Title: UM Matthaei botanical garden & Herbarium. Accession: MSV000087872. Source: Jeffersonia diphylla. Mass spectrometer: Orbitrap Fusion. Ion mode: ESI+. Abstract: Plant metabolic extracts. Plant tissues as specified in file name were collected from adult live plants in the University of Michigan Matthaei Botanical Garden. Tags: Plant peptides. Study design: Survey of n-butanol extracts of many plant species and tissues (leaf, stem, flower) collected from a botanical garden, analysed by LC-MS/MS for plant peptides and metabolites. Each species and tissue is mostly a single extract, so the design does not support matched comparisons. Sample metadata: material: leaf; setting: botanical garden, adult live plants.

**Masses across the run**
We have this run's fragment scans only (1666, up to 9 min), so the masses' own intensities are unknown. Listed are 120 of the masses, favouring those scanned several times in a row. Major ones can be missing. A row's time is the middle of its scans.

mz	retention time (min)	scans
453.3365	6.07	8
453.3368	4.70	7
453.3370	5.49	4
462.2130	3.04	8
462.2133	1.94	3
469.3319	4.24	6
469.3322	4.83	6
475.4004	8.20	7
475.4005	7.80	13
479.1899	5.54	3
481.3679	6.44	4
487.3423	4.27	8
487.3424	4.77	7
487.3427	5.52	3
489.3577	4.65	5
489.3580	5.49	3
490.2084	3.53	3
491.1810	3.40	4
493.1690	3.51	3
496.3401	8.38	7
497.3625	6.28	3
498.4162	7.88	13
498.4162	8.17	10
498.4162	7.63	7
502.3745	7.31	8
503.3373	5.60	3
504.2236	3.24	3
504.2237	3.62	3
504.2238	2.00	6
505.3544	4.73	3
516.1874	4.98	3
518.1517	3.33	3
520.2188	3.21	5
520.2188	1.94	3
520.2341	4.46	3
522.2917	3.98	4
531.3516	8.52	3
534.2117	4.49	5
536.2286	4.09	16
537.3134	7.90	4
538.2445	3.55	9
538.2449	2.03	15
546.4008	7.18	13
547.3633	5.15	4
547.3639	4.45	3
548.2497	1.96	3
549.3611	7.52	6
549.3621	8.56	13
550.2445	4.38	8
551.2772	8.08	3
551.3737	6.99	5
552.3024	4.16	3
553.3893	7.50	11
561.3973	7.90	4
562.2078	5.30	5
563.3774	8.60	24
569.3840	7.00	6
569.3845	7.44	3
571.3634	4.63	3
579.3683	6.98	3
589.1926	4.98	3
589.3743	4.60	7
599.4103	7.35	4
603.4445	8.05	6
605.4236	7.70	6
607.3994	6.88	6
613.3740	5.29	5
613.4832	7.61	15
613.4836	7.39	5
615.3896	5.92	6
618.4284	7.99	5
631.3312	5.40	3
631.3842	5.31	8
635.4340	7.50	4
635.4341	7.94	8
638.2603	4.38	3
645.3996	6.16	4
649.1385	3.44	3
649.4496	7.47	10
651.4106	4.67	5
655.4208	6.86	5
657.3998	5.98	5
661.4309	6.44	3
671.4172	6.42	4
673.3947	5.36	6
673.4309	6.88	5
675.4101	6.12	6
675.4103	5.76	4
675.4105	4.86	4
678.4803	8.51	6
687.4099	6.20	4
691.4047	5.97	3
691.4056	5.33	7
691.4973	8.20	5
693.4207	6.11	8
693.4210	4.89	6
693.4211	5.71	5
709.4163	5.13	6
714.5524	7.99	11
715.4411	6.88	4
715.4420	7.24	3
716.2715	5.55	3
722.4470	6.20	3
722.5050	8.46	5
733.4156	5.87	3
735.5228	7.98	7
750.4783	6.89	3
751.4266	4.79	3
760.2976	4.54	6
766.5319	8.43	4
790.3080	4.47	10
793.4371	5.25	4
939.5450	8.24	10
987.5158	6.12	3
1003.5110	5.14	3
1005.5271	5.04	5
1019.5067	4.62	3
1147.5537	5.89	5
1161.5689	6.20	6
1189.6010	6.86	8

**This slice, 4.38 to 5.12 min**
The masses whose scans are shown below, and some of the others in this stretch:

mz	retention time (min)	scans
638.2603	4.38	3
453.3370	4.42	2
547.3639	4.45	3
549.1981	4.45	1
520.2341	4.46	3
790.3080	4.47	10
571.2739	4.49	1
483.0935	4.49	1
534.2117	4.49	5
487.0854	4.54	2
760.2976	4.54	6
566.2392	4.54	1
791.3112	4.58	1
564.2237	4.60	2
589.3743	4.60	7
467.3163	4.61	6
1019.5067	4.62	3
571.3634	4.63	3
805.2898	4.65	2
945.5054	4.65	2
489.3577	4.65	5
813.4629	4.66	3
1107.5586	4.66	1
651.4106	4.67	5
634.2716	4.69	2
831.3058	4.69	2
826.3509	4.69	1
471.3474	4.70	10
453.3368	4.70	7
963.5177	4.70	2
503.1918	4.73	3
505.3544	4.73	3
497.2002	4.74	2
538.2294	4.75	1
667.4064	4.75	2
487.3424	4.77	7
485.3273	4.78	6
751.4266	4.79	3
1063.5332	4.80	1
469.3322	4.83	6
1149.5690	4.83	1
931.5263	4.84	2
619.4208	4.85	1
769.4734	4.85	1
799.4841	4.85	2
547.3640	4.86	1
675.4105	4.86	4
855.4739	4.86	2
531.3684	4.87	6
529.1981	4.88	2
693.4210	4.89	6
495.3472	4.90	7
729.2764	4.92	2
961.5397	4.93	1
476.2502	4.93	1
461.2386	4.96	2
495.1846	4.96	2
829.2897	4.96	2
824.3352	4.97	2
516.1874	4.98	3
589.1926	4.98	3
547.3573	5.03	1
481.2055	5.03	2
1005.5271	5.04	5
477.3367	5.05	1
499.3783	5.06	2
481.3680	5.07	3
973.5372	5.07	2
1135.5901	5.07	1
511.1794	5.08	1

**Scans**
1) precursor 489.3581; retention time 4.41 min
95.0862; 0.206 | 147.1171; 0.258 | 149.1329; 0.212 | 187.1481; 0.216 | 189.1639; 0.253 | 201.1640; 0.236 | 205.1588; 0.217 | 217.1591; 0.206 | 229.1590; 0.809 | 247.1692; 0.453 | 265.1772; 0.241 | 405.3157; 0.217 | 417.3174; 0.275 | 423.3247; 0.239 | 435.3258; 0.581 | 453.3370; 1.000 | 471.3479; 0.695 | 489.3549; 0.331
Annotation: Ion formula C30H49O5+; adduct and structure open.
Peaks: m/z 95.0862 C7H11+; m/z 217.1591 C15H21O+; m/z 229.1590 C16H21O+; m/z 247.1692 C16H23O2+; m/z 405.3157 C29H41O+; m/z 417.3174 C30H41O+; m/z 423.3247 C29H43O2+; m/z 435.3258 C30H43O2+; m/z 453.3370 C30H45O3+; m/z 471.3479 C30H47O4+; m/z 489.3549 precursor

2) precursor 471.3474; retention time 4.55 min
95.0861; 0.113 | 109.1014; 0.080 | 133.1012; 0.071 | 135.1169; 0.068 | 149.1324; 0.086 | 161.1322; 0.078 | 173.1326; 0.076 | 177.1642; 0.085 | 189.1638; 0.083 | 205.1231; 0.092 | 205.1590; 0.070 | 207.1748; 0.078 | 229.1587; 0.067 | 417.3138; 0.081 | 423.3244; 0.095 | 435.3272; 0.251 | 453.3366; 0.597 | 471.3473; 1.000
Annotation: Ion formula C30H47O4+; adduct and structure open. Class: Prenol lipids.
Peaks: m/z 95.0861 C7H11+; m/z 109.1014 C8H13+; m/z 135.1169 C10H15+; m/z 177.1642 C13H21+; m/z 205.1231 C13H17O2+; m/z 207.1748 C14H23O+; m/z 229.1587 C16H21O+; m/z 417.3138 C30H41O+; m/z 423.3244 C29H43O2+; m/z 435.3272 C30H43O2+; m/z 453.3366 C30H45O3+; m/z 471.3473 precursor

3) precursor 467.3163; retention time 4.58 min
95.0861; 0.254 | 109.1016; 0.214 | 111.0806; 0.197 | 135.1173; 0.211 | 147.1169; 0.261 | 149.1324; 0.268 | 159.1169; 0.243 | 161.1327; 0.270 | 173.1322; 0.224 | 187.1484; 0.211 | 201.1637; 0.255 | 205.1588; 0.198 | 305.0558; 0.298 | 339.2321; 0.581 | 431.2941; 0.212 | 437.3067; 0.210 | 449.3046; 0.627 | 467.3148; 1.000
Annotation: Ion formula C30H43O4+; adduct and structure open.
Peaks: m/z 95.0861 C7H11+; m/z 109.1016 C8H13+; m/z 111.0806 C7H11O+; m/z 135.1173 C10H15+; m/z 339.2321 C23H31O2+; m/z 431.2941 C30H39O2+; m/z 437.3067 C29H41O3+; m/z 449.3046 C30H41O3+; m/z 467.3148 precursor

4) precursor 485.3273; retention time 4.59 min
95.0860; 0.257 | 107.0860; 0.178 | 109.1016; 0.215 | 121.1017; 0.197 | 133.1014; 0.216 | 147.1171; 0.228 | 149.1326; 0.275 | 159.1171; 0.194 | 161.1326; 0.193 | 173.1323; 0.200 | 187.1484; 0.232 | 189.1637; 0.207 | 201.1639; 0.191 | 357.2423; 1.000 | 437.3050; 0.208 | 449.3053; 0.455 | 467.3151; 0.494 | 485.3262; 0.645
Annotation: Ion formula C30H45O5+; adduct and structure open.
Peaks: m/z 95.0860 C7H11+; m/z 107.0860 C8H11+; m/z 109.1016 C8H13+; m/z 357.2423 C23H33O3+; m/z 437.3050 C29H41O3+; m/z 449.3053 C30H41O3+; m/z 467.3151 C30H43O4+; m/z 485.3262 precursor

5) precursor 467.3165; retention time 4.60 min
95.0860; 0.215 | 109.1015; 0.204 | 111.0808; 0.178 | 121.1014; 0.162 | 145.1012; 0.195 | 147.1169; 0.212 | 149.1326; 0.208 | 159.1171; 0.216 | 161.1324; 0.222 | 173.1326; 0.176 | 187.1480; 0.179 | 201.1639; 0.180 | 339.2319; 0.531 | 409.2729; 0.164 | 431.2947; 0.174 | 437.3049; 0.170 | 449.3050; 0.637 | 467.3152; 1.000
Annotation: Ion formula C30H43O4+; adduct and structure open.
Peaks: m/z 95.0860 C7H11+; m/z 109.1015 C8H13+; m/z 111.0808 C7H11O+; m/z 145.1012 C11H13+; m/z 339.2319 C23H31O2+; m/z 409.2729 C27H37O3+; m/z 431.2947 C30H39O2+; m/z 437.3049 C29H41O3+; m/z 449.3050 C30H41O3+; m/z 467.3152 precursor

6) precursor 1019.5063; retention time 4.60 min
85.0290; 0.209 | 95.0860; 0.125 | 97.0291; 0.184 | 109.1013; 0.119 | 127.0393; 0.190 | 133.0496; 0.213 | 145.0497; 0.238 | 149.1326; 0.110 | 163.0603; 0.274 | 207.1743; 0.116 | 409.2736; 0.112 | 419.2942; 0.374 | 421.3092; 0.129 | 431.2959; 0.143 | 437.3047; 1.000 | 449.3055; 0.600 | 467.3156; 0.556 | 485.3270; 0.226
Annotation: Ion formula C49H79O22+; adduct and structure open.
Peaks: m/z 85.0290 C4H5O2+; m/z 95.0860 C7H11+; m/z 97.0291 C5H5O2+; m/z 109.1013 C8H13+; m/z 127.0393 C6H7O3+; m/z 133.0496 C5H9O4+; m/z 145.0497 C6H9O4+; m/z 163.0603 C6H11O5+; m/z 207.1743 C14H23O+; m/z 409.2736 C27H37O3+; m/z 419.2942 C29H39O2+; m/z 421.3092 C29H41O2+; m/z 431.2959 C30H39O2+; m/z 437.3047 C29H41O3+; m/z 449.3055 C30H41O3+; m/z 467.3156 C30H43O4+; m/z 485.3270 C30H45O5+

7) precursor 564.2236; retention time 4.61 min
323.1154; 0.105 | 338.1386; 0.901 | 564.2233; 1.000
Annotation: Formula candidates: C31H34NO9+ 0.45. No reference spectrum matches.

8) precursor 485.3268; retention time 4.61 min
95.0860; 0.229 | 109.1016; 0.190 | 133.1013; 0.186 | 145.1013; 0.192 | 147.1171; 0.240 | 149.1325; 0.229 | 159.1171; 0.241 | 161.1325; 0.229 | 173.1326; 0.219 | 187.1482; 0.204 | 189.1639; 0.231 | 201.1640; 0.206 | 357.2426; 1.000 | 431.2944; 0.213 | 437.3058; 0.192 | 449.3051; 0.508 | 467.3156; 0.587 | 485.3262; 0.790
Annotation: Ion formula C30H45O5+; adduct and structure open.
Peaks: m/z 95.0860 C7H11+; m/z 109.1016 C8H13+; m/z 145.1013 C11H13+; m/z 357.2426 C23H33O3+; m/z 431.2944 C30H39O2+; m/z 437.3058 C29H41O3+; m/z 449.3051 C30H41O3+; m/z 467.3156 C30H43O4+; m/z 485.3262 precursor

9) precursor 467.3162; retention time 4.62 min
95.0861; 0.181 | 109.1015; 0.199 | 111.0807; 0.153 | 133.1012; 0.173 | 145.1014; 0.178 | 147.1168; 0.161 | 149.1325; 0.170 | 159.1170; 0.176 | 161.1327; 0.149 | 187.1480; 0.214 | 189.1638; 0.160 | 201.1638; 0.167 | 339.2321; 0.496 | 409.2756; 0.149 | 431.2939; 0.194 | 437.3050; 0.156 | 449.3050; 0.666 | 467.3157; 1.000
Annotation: Ion formula C30H43O4+; adduct and structure open.
Peaks: m/z 95.0861 C7H11+; m/z 109.1015 C8H13+; m/z 111.0807 C7H11O+; m/z 145.1014 C11H13+; m/z 339.2321 C23H31O2+; m/z 409.2756 C27H37O3+; m/z 431.2939 C30H39O2+; m/z 437.3050 C29H41O3+; m/z 449.3050 C30H41O3+; m/z 467.3157 precursor

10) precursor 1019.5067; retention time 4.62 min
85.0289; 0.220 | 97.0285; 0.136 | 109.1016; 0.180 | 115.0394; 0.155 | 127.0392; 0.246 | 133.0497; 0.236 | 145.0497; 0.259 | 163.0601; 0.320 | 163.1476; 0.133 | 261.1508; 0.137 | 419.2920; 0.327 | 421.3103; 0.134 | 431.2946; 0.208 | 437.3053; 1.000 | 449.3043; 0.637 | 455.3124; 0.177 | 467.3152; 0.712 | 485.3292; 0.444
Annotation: C49H79O22+; most likely C49H78O22 as [M+H]+. No structure assigned.
Peaks: m/z 85.0289 C4H5O2+; m/z 97.0285 C5H5O2+; m/z 109.1016 C8H13+; m/z 115.0394 C5H7O3+; m/z 127.0392 C6H7O3+; m/z 133.0497 C5H9O4+; m/z 145.0497 C6H9O4+; m/z 163.0601 C6H11O5+; m/z 163.1476 C12H19+; m/z 421.3103 C29H41O2+; m/z 431.2946 C30H39O2+; m/z 437.3053 C29H41O3+; m/z 449.3043 C30H41O3+; m/z 467.3152 C30H43O4+

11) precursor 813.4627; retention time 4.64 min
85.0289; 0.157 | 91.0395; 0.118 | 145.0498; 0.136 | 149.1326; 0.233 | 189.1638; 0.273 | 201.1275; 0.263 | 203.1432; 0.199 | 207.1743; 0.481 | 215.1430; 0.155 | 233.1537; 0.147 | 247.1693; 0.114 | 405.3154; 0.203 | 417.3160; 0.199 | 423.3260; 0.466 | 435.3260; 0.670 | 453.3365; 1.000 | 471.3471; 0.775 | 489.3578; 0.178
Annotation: C42H69O15+; most likely C42H68O15 as [M+H]+. No structure assigned.
Peaks: m/z 85.0289 C4H5O2+; m/z 91.0395 C3H7O3+; m/z 145.0498 C6H9O4+; m/z 201.1275 C14H17O+; m/z 203.1432 C14H19O+; m/z 207.1743 C14H23O+; m/z 215.1430 C15H19O+; m/z 233.1537 C15H21O2+; m/z 247.1693 C16H23O2+; m/z 405.3154 C29H41O+; m/z 417.3160 C30H41O+; m/z 423.3260 C29H43O2+; m/z 435.3260 C30H43O2+; m/z 453.3365 C30H45O3+; m/z 471.3471 C30H47O4+; m/z 489.3578 C30H49O5+

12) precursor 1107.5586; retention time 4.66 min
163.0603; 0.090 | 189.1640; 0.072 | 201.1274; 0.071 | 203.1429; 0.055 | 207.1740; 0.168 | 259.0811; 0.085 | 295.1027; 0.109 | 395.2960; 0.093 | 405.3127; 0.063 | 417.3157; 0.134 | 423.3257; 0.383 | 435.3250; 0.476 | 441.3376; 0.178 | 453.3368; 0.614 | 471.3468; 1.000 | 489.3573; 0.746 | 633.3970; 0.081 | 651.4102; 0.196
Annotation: [M+H]+ of C53H86O24; a weak lead is CC1(C)CCC2(C(=O)OC3OC(CO)C(O)C(O)C3O)CCC3(C)C(=CCC4C5(C)CC(O)C(OC6OC(CO)C(O)C(OC7OC(CO)C(O)C(OC8OCC(O)C(O)C8O)C7O)C6O)C(C)(CO)C5CCC43C)C2C1 or something close to it. Class: Prenol lipids.
Peaks: m/z 163.0603 C6H11O5+; m/z 201.1274 C14H17O+; m/z 203.1429 C14H19O+; m/z 207.1740 C14H23O+; m/z 259.0811 C11H15O7+; m/z 295.1027 C11H19O9+; m/z 395.2960 C27H39O2+; m/z 417.3157 C30H41O+; m/z 423.3257 C29H43O2+; m/z 435.3250 C30H43O2+; m/z 441.3376 C29H45O3+; m/z 453.3368 C30H45O3+; m/z 471.3468 C30H47O4+; m/z 489.3573 C30H49O5+; m/z 651.4102 C36H59O10+

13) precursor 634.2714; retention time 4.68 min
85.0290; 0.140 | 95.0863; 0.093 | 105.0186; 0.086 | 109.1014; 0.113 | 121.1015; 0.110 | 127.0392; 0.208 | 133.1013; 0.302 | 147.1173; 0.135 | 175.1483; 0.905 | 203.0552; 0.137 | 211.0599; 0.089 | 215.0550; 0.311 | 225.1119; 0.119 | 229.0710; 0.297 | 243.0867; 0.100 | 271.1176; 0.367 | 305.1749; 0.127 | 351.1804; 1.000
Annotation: C28H44NO15+; most likely C28H40O15 as [M+NH4]+. No structure assigned.
Peaks: m/z 85.0290 C4H5O2+; m/z 95.0863 C7H11+; m/z 105.0186 C3H5O4+; m/z 109.1014 C8H13+; m/z 127.0392 C6H7O3+; m/z 175.1483 C13H19+; m/z 203.0552 C8H11O6+; m/z 211.0599 C10H11O5+; m/z 215.0550 C9H11O6+; m/z 225.1119 C12H17O4+; m/z 229.0710 C10H13O6+; m/z 243.0867 C11H15O6+; m/z 271.1176 C13H19O6+; m/z 305.1749 C18H25O4+; m/z 351.1804 C19H27O6+

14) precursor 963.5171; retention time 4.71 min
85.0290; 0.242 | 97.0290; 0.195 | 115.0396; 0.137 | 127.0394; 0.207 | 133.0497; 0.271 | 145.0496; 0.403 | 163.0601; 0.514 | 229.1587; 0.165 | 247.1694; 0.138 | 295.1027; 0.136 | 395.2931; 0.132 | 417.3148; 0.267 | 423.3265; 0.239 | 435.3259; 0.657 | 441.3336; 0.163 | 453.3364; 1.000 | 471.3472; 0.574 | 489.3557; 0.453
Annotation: [M+H]+ of C47H78O20; a weak lead is CC1(C)CC2C3=CCC4C5(C)CCC(OC6OC(COC7OCC(O)C(O)C7O)C(O)C(O)C6OC6OC(CO)C(O)C(O)C6O)C(C)(C)C5CCC4(C)C3(C)C(O)C(O)C2(CO)C(O)C1O or something close to it. Class: Prenol lipids.
Peaks: m/z 85.0290 C4H5O2+; m/z 97.0290 C5H5O2+; m/z 115.0396 C5H7O3+; m/z 127.0394 C6H7O3+; m/z 133.0497 C5H9O4+; m/z 145.0496 C6H9O4+; m/z 163.0601 C6H11O5+; m/z 229.1587 C16H21O+; m/z 247.1694 C16H23O2+; m/z 295.1027 C11H19O9+; m/z 395.2931 C27H39O2+; m/z 417.3148 C30H41O+; m/z 423.3265 C29H43O2+; m/z 435.3259 C30H43O2+; m/z 453.3364 C30H45O3+; m/z 471.3472 C30H47O4+; m/z 489.3557 C30H49O5+

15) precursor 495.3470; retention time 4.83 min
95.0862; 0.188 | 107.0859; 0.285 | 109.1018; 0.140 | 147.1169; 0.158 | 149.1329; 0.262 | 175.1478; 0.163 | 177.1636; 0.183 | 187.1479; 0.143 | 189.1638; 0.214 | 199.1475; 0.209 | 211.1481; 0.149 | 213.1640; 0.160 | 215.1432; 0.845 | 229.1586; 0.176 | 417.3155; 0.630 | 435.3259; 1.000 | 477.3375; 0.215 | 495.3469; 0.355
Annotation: Ion formula C32H47O4+; adduct and structure open. Class: Prenol lipids.
Peaks: m/z 95.0862 C7H11+; m/z 107.0859 C8H11+; m/z 109.1018 C8H13+; m/z 175.1478 C13H19+; m/z 177.1636 C13H21+; m/z 199.1475 C15H19+; m/z 211.1481 C16H19+; m/z 213.1640 C16H21+; m/z 215.1432 C15H19O+; m/z 229.1586 C16H21O+; m/z 417.3155 C30H41O+; m/z 435.3259 C30H43O2+; m/z 477.3375 C32H45O3+; m/z 495.3469 precursor

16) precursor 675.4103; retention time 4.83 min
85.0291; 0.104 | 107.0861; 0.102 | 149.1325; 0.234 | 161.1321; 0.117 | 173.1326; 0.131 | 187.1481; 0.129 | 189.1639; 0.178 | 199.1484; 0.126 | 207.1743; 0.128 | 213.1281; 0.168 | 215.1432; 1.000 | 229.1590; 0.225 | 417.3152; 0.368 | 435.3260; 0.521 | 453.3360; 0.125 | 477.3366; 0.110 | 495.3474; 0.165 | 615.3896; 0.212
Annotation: Ion formula C38H59O10+; adduct and structure open.
Peaks: m/z 85.0291 C4H5O2+; m/z 107.0861 C8H11+; m/z 199.1484 C15H19+; m/z 207.1743 C14H23O+; m/z 213.1281 C15H17O+; m/z 215.1432 C15H19O+; m/z 229.1590 C16H21O+; m/z 417.3152 C30H41O+; m/z 435.3260 C30H43O2+; m/z 453.3360 C30H45O3+; m/z 477.3366 C32H45O3+; m/z 495.3474 C32H47O4+; m/z 615.3896 C36H55O8+

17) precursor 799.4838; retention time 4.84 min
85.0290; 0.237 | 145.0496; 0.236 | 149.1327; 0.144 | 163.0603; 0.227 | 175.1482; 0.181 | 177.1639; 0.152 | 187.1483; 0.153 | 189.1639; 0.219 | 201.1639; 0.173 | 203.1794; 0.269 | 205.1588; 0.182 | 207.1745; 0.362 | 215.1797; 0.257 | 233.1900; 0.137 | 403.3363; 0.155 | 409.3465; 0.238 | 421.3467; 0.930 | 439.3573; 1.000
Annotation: C42H71O14+; most likely C42H70O14 as [M+H]+. No structure assigned.
Peaks: m/z 85.0290 C4H5O2+; m/z 145.0496 C6H9O4+; m/z 163.0603 C6H11O5+; m/z 175.1482 C13H19+; m/z 177.1639 C13H21+; m/z 203.1794 C15H23+; m/z 207.1745 C14H23O+; m/z 215.1797 C16H23+; m/z 233.1900 C16H25O+; m/z 403.3363 C30H43+; m/z 409.3465 C29H45O+; m/z 421.3467 C30H45O+; m/z 439.3573 C30H47O2+

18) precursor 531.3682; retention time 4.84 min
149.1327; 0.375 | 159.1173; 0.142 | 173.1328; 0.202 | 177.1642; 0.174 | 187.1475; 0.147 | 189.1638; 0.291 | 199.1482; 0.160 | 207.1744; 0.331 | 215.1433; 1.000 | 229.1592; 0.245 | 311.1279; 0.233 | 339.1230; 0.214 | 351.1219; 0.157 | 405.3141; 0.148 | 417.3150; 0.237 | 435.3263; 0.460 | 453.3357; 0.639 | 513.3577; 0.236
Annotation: Ion formula C32H51O6+; adduct and structure open.
Peaks: m/z 177.1642 C13H21+; m/z 199.1482 C15H19+; m/z 207.1744 C14H23O+; m/z 215.1433 C15H19O+; m/z 229.1592 C16H21O+; m/z 405.3141 C29H41O+; m/z 417.3150 C30H41O+; m/z 435.3263 C30H43O2+; m/z 453.3357 C30H45O3+; m/z 513.3577 C32H49O5+

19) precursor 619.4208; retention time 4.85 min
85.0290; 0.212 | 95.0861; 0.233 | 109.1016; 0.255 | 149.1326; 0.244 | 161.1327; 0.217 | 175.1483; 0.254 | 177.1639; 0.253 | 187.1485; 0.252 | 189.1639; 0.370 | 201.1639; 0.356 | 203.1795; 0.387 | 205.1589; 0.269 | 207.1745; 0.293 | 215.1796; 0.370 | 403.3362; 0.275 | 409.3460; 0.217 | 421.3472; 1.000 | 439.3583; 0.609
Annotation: Ion formula C36H59O8+; adduct and structure open.
Peaks: m/z 85.0290 C4H5O2+; m/z 95.0861 C7H11+; m/z 109.1016 C8H13+; m/z 175.1483 C13H19+; m/z 177.1639 C13H21+; m/z 203.1795 C15H23+; m/z 207.1745 C14H23O+; m/z 215.1796 C16H23+; m/z 409.3460 C29H45O+; m/z 421.3472 C30H45O+; m/z 439.3583 C30H47O2+

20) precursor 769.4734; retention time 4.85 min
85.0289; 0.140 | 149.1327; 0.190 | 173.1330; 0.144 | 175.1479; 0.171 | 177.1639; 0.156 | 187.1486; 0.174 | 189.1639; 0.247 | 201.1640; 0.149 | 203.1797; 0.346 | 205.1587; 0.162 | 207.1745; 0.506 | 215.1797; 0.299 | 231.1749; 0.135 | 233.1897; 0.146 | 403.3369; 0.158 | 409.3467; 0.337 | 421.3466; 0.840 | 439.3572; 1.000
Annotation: C41H69O13+; most likely C41H68O13 as [M+H]+. No structure assigned. Class: Prenol lipids.
Peaks: m/z 85.0289 C4H5O2+; m/z 175.1479 C13H19+; m/z 177.1639 C13H21+; m/z 203.1797 C15H23+; m/z 207.1745 C14H23O+; m/z 215.1797 C16H23+; m/z 231.1749 C16H23O+; m/z 233.1897 C16H25O+; m/z 403.3369 C30H43+; m/z 409.3467 C29H45O+; m/z 421.3466 C30H45O+; m/z 439.3572 C30H47O2+

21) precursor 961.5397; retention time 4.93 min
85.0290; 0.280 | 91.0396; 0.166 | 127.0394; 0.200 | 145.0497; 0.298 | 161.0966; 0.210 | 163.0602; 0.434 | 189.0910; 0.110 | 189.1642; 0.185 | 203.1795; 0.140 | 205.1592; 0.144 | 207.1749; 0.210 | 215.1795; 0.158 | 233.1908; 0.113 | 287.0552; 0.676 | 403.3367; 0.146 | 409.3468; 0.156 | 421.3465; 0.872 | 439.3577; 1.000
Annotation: Ion formula probably C48H81O19+.
Peaks: m/z 85.0290 C4H5O2+; m/z 91.0396 C3H7O3+; m/z 127.0394 C6H7O3+; m/z 145.0497 C6H9O4+; m/z 161.0966 C11H13O+; m/z 163.0602 C6H11O5+; m/z 189.0910 C12H13O2+; m/z 203.1795 C15H23+; m/z 207.1749 C14H23O+; m/z 215.1795 C16H23+; m/z 233.1908 C16H25O+; m/z 287.0552 C15H11O6+; m/z 403.3367 C30H43+; m/z 409.3468 C29H45O+; m/z 421.3465 C30H45O+; m/z 439.3577 C30H47O2+

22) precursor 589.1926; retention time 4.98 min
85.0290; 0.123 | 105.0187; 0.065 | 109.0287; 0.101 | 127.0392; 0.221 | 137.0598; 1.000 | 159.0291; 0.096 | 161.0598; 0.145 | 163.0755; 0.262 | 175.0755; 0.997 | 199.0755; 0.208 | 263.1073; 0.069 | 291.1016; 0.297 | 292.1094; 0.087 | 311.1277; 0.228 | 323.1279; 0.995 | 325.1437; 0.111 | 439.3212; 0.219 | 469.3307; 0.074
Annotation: Ion formula C29H33O13+; adduct and structure open.
Peaks: m/z 85.0290 C4H5O2+; m/z 105.0187 C3H5O4+; m/z 109.0287 C6H5O2+; m/z 127.0392 C6H7O3+; m/z 137.0598 C8H9O2+; m/z 159.0291 C6H7O5+; m/z 161.0598 C10H9O2+; m/z 163.0755 C10H11O2+; m/z 175.0755 C11H11O2+; m/z 199.0755 C13H11O2+; m/z 263.1073 C18H15O2+; m/z 291.1016 C19H15O3+; m/z 311.1277 C19H19O4+; m/z 323.1279 C20H19O4+; m/z 325.1437 C20H21O4+

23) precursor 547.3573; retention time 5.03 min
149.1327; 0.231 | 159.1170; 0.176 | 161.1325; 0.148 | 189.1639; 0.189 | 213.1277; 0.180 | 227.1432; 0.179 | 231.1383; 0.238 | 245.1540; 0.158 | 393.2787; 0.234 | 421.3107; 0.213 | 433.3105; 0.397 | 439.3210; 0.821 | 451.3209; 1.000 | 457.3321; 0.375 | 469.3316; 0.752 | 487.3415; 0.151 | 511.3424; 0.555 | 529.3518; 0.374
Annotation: Formula: undetermined. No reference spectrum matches.

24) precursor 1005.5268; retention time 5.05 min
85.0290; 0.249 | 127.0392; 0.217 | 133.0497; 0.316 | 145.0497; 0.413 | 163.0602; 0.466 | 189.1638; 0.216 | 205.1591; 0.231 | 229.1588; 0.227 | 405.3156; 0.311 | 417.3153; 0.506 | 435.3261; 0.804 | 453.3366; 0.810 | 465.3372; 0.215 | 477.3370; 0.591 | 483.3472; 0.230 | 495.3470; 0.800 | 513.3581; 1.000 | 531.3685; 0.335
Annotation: C49H81O21+; most likely C49H80O21 as [M+H]+. No structure assigned.
Peaks: m/z 85.0290 C4H5O2+; m/z 127.0392 C6H7O3+; m/z 133.0497 C5H9O4+; m/z 145.0497 C6H9O4+; m/z 163.0602 C6H11O5+; m/z 229.1588 C16H21O+; m/z 405.3156 C29H41O+; m/z 417.3153 C30H41O+; m/z 435.3261 C30H43O2+; m/z 453.3366 C30H45O3+; m/z 465.3372 C31H45O3+; m/z 477.3370 C32H45O3+; m/z 483.3472 C31H47O4+; m/z 495.3470 C32H47O4+; m/z 513.3581 C32H49O5+

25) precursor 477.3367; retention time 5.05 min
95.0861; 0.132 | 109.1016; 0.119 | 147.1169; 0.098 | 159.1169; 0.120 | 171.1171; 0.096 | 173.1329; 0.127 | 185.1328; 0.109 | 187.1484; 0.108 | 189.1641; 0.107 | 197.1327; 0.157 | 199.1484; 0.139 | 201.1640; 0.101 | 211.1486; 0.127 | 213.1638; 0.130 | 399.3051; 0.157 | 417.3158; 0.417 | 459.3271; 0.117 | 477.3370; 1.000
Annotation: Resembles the [M+H-2H2O]+ spectrum of Alisol B 23-acetate (CC(=O)OC(CC(C)C1=C2CC(O)C3C4(C)CCC(=O)C(C)(C)C4CCC3(C)C2(C)CC1)C1OC1(C)C, m/z 479.3520); the precursor differs by -H2. Ion formula C32H45O3+. The scaffold is a hypothesis.
Peaks: m/z 95.0861 C7H11+; m/z 109.1016 C8H13+; m/z 171.1171 C13H15+; m/z 185.1328 C14H17+; m/z 197.1327 C15H17+; m/z 199.1484 C15H19+; m/z 211.1486 C16H19+; m/z 213.1638 C16H21+; m/z 399.3051 C30H39+; m/z 417.3158 C30H41O+; m/z 477.3370 precursor

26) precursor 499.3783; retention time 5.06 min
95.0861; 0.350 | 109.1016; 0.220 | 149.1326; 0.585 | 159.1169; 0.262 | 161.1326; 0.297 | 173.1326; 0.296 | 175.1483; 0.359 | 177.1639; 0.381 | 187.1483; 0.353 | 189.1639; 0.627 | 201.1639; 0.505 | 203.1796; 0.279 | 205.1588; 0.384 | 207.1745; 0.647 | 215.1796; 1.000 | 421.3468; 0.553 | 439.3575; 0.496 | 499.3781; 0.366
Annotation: Ion formula C32H51O4+; adduct and structure open. Class: Prenol lipids.
Peaks: m/z 95.0861 C7H11+; m/z 109.1016 C8H13+; m/z 175.1483 C13H19+; m/z 177.1639 C13H21+; m/z 203.1796 C15H23+; m/z 207.1745 C14H23O+; m/z 215.1796 C16H23+; m/z 421.3468 C30H45O+; m/z 439.3575 C30H47O2+; m/z 499.3781 precursor

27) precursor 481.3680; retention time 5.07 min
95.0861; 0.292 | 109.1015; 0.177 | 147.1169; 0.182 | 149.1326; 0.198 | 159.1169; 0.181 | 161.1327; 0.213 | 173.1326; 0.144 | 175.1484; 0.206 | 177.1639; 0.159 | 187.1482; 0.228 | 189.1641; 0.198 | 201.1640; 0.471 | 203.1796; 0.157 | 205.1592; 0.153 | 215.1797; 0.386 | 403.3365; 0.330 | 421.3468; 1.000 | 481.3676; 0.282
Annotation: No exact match. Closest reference: 4,5,9,9,13,20,20-heptamethyl-24-oxahexacyclo[17.3.2.0<1,18>.0<4,17>.0<5,14>.0< 8,13>]tetracos-10-yl acetate, CC(=O)OC1CCC2(C)C(CCC3(C)C2CCC2C4C5OCC4(CCC5(C)C)CCC23C)C1(C)C ([M+H-H2O]+ 467.3884), shifted by +13.9793 (+O -H2). That gives C32H49O3+. Probably CH2 oxidized to a carbonyl; the site is not known. The link is tentative.
Peaks: m/z 95.0861 C7H11+; m/z 109.1015 C8H13+; m/z 175.1484 C13H19+; m/z 177.1639 C13H21+; m/z 203.1796 C15H23+; m/z 215.1797 C16H23+; m/z 421.3468 C30H45O+; m/z 481.3676 precursor

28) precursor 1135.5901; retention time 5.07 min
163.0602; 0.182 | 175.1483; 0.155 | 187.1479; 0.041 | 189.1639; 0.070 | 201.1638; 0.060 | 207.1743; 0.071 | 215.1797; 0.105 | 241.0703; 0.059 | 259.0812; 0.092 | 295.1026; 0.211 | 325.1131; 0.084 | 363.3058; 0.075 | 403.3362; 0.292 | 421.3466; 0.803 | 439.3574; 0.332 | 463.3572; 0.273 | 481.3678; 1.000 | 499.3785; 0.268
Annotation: C55H91O24+; most likely C55H90O24 as [M+H]+. No structure assigned. Class: Prenol lipids.
Peaks: m/z 163.0602 C6H11O5+; m/z 175.1483 C13H19+; m/z 207.1743 C14H23O+; m/z 215.1797 C16H23+; m/z 241.0703 C11H13O6+; m/z 259.0812 C11H15O7+; m/z 295.1026 C11H19O9+; m/z 325.1131 C12H21O10+; m/z 363.3058 C27H39+; m/z 403.3362 C30H43+; m/z 421.3466 C30H45O+; m/z 439.3574 C30H47O2+; m/z 463.3572 C32H47O2+; m/z 481.3678 C32H49O3+; m/z 499.3785 C32H51O4+

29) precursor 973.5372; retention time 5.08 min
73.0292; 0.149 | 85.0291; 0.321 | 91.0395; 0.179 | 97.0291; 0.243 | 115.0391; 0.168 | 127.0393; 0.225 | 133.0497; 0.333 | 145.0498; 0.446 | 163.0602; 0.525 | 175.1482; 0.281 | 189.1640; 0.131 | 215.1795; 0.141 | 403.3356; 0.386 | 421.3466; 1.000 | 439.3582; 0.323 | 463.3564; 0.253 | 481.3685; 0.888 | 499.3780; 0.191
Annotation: C49H81O19+; most likely C49H80O19 as [M+H]+. No structure assigned.
Peaks: m/z 73.0292 C3H5O2+; m/z 85.0291 C4H5O2+; m/z 91.0395 C3H7O3+; m/z 97.0291 C5H5O2+; m/z 115.0391 C5H7O3+; m/z 127.0393 C6H7O3+; m/z 133.0497 C5H9O4+; m/z 145.0498 C6H9O4+; m/z 163.0602 C6H11O5+; m/z 175.1482 C13H19+; m/z 215.1795 C16H23+; m/z 403.3356 C30H43+; m/z 421.3466 C30H45O+; m/z 439.3582 C30H47O2+; m/z 463.3564 C32H47O2+; m/z 481.3685 C32H49O3+; m/z 499.3780 C32H51O4+

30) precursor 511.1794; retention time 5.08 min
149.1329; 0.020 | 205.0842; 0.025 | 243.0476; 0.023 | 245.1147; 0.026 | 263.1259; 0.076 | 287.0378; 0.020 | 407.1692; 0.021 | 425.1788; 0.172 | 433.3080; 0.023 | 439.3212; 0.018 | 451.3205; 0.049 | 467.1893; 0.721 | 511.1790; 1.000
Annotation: C22H32NaO12+; most likely C22H32O12 as [M+Na]+. No structure assigned.
Peaks: m/z 263.1259 C13H20NaO4+; m/z 425.1788 C19H30NaO9+; m/z 467.1893 C21H32NaO10+; m/z 511.1790 precursor

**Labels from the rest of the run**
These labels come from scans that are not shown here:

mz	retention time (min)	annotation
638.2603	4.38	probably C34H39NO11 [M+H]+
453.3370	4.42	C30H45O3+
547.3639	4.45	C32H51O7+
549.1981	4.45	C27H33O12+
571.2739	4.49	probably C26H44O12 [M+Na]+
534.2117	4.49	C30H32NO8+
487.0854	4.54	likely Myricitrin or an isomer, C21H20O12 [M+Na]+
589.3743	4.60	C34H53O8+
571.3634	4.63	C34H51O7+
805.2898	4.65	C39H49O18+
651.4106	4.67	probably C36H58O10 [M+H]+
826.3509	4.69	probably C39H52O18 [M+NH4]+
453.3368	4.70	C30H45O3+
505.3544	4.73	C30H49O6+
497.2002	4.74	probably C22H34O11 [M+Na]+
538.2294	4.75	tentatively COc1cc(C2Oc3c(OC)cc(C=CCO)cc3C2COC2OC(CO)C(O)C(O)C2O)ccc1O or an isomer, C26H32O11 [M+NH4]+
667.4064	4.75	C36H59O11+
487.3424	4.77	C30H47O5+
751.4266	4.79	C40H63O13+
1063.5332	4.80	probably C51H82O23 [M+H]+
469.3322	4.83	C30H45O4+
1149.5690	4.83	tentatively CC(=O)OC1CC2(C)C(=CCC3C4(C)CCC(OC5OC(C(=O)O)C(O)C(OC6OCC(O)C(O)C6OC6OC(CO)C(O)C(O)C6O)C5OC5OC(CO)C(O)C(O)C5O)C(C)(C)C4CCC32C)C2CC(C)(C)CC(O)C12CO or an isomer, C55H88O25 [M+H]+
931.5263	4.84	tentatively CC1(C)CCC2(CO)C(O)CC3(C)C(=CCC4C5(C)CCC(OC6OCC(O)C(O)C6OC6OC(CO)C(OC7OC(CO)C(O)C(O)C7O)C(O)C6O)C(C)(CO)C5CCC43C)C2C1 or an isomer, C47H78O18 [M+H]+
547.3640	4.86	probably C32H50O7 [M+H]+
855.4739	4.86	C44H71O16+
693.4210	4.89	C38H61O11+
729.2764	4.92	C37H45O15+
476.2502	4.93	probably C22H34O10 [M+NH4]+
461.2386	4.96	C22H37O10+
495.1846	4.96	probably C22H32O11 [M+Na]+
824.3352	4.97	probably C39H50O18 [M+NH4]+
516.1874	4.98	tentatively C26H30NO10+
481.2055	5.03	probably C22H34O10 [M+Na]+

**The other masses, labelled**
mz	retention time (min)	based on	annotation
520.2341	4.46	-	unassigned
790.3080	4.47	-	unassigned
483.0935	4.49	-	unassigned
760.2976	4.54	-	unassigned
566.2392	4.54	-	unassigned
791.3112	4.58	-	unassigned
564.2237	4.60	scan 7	unassigned
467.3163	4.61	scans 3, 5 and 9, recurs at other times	C30H43O4+ (perhaps background, or a peak's tail)
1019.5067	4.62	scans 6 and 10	probably C49H78O22 [M+H]+
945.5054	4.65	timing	probably [M+H-H2O]+ of the molecule that gives 963.5177 (C47H78O20)
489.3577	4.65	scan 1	C30H49O5+
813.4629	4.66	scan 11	probably C42H68O15 [M+H]+
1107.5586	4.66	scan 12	tentatively CC1(C)CCC2(C(=O)OC3OC(CO)C(O)C(O)C3O)CCC3(C)C(=CCC4C5(C)CC(O)C(OC6OC(CO)C(O)C(OC7OC(CO)C(O)C(OC8OCC(O)C(O)C8O)C7O)C6O)C(C)(CO)C5CCC43C)C2C1 or an isomer, C53H86O24 [M+H]+
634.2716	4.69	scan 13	probably C28H40O15 [M+NH4]+
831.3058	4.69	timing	probably [M+Na]+ of the molecule that gives 826.3509 (C39H52O18)
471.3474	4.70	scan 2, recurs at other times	C30H47O4+ (perhaps background, or a peak's tail)
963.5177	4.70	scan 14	tentatively CC1(C)CC2C3=CCC4C5(C)CCC(OC6OC(COC7OCC(O)C(O)C7O)C(O)C(O)C6OC6OC(CO)C(O)C(O)C6O)C(C)(C)C5CCC4(C)C3(C)C(O)C(O)C2(CO)C(O)C1O or an isomer, C47H78O20 [M+H]+
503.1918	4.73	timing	probably [M+H-H2O]+ of the molecule that gives 538.2294 (C26H32O11)
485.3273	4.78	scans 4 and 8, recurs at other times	C30H45O5+ (perhaps background, or a peak's tail)
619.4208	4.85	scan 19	C36H59O8+
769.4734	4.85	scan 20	probably C41H68O13 [M+H]+
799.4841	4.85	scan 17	probably C42H70O14 [M+H]+
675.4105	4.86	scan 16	C38H59O10+
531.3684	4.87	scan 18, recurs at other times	C32H51O6+ (perhaps background, or a peak's tail)
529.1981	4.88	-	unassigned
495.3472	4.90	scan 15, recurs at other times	C32H47O4+ (perhaps background, or a peak's tail)
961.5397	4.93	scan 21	tentatively C48H81O19+
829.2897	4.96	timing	probably [M+Na]+ of the molecule that gives 824.3352 (C39H50O18)
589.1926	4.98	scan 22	C29H33O13+
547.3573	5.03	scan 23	unassigned
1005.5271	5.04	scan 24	probably C49H80O21 [M+H]+
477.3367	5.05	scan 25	C32H45O3+
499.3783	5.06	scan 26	C32H51O4+
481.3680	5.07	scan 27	C32H49O3+
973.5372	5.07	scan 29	probably C49H80O19 [M+H]+
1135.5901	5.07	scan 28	probably C55H90O24 [M+H]+
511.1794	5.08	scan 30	probably C22H32O12 [M+Na]+

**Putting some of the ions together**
- At 4.69 min, 2 masses probably come from one molecule, C39H52O18: 826.3509 [M+NH4]+ and 831.3058 [M+Na]+.
- At 4.70 min, 2 masses probably come from one molecule, tentatively CC1(C)CC2C3=CCC4C5(C)CCC(OC6OC(COC7OCC(O)C(O)C7O)C(O)C(O)C6OC6OC(CO)C(O)C(O)C6O)C(C)(C)C5CCC4(C)C3(C)C(O)C(O)C2(CO)C(O)C1O or an isomer (C47H78O20): 963.5177 [M+H]+ and 945.5054 [M+H-H2O]+.
- At 4.75 min, 2 masses probably come from one molecule, tentatively COc1cc(C2Oc3c(OC)cc(C=CCO)cc3C2COC2OC(CO)C(O)C(O)C2O)ccc1O or an isomer (C26H32O11): 538.2294 [M+NH4]+ and 503.1918 [M+H-H2O]+.
- At 4.97 min, 2 masses probably come from one molecule, C39H50O18: 824.3352 [M+NH4]+ and 829.2897 [M+Na]+.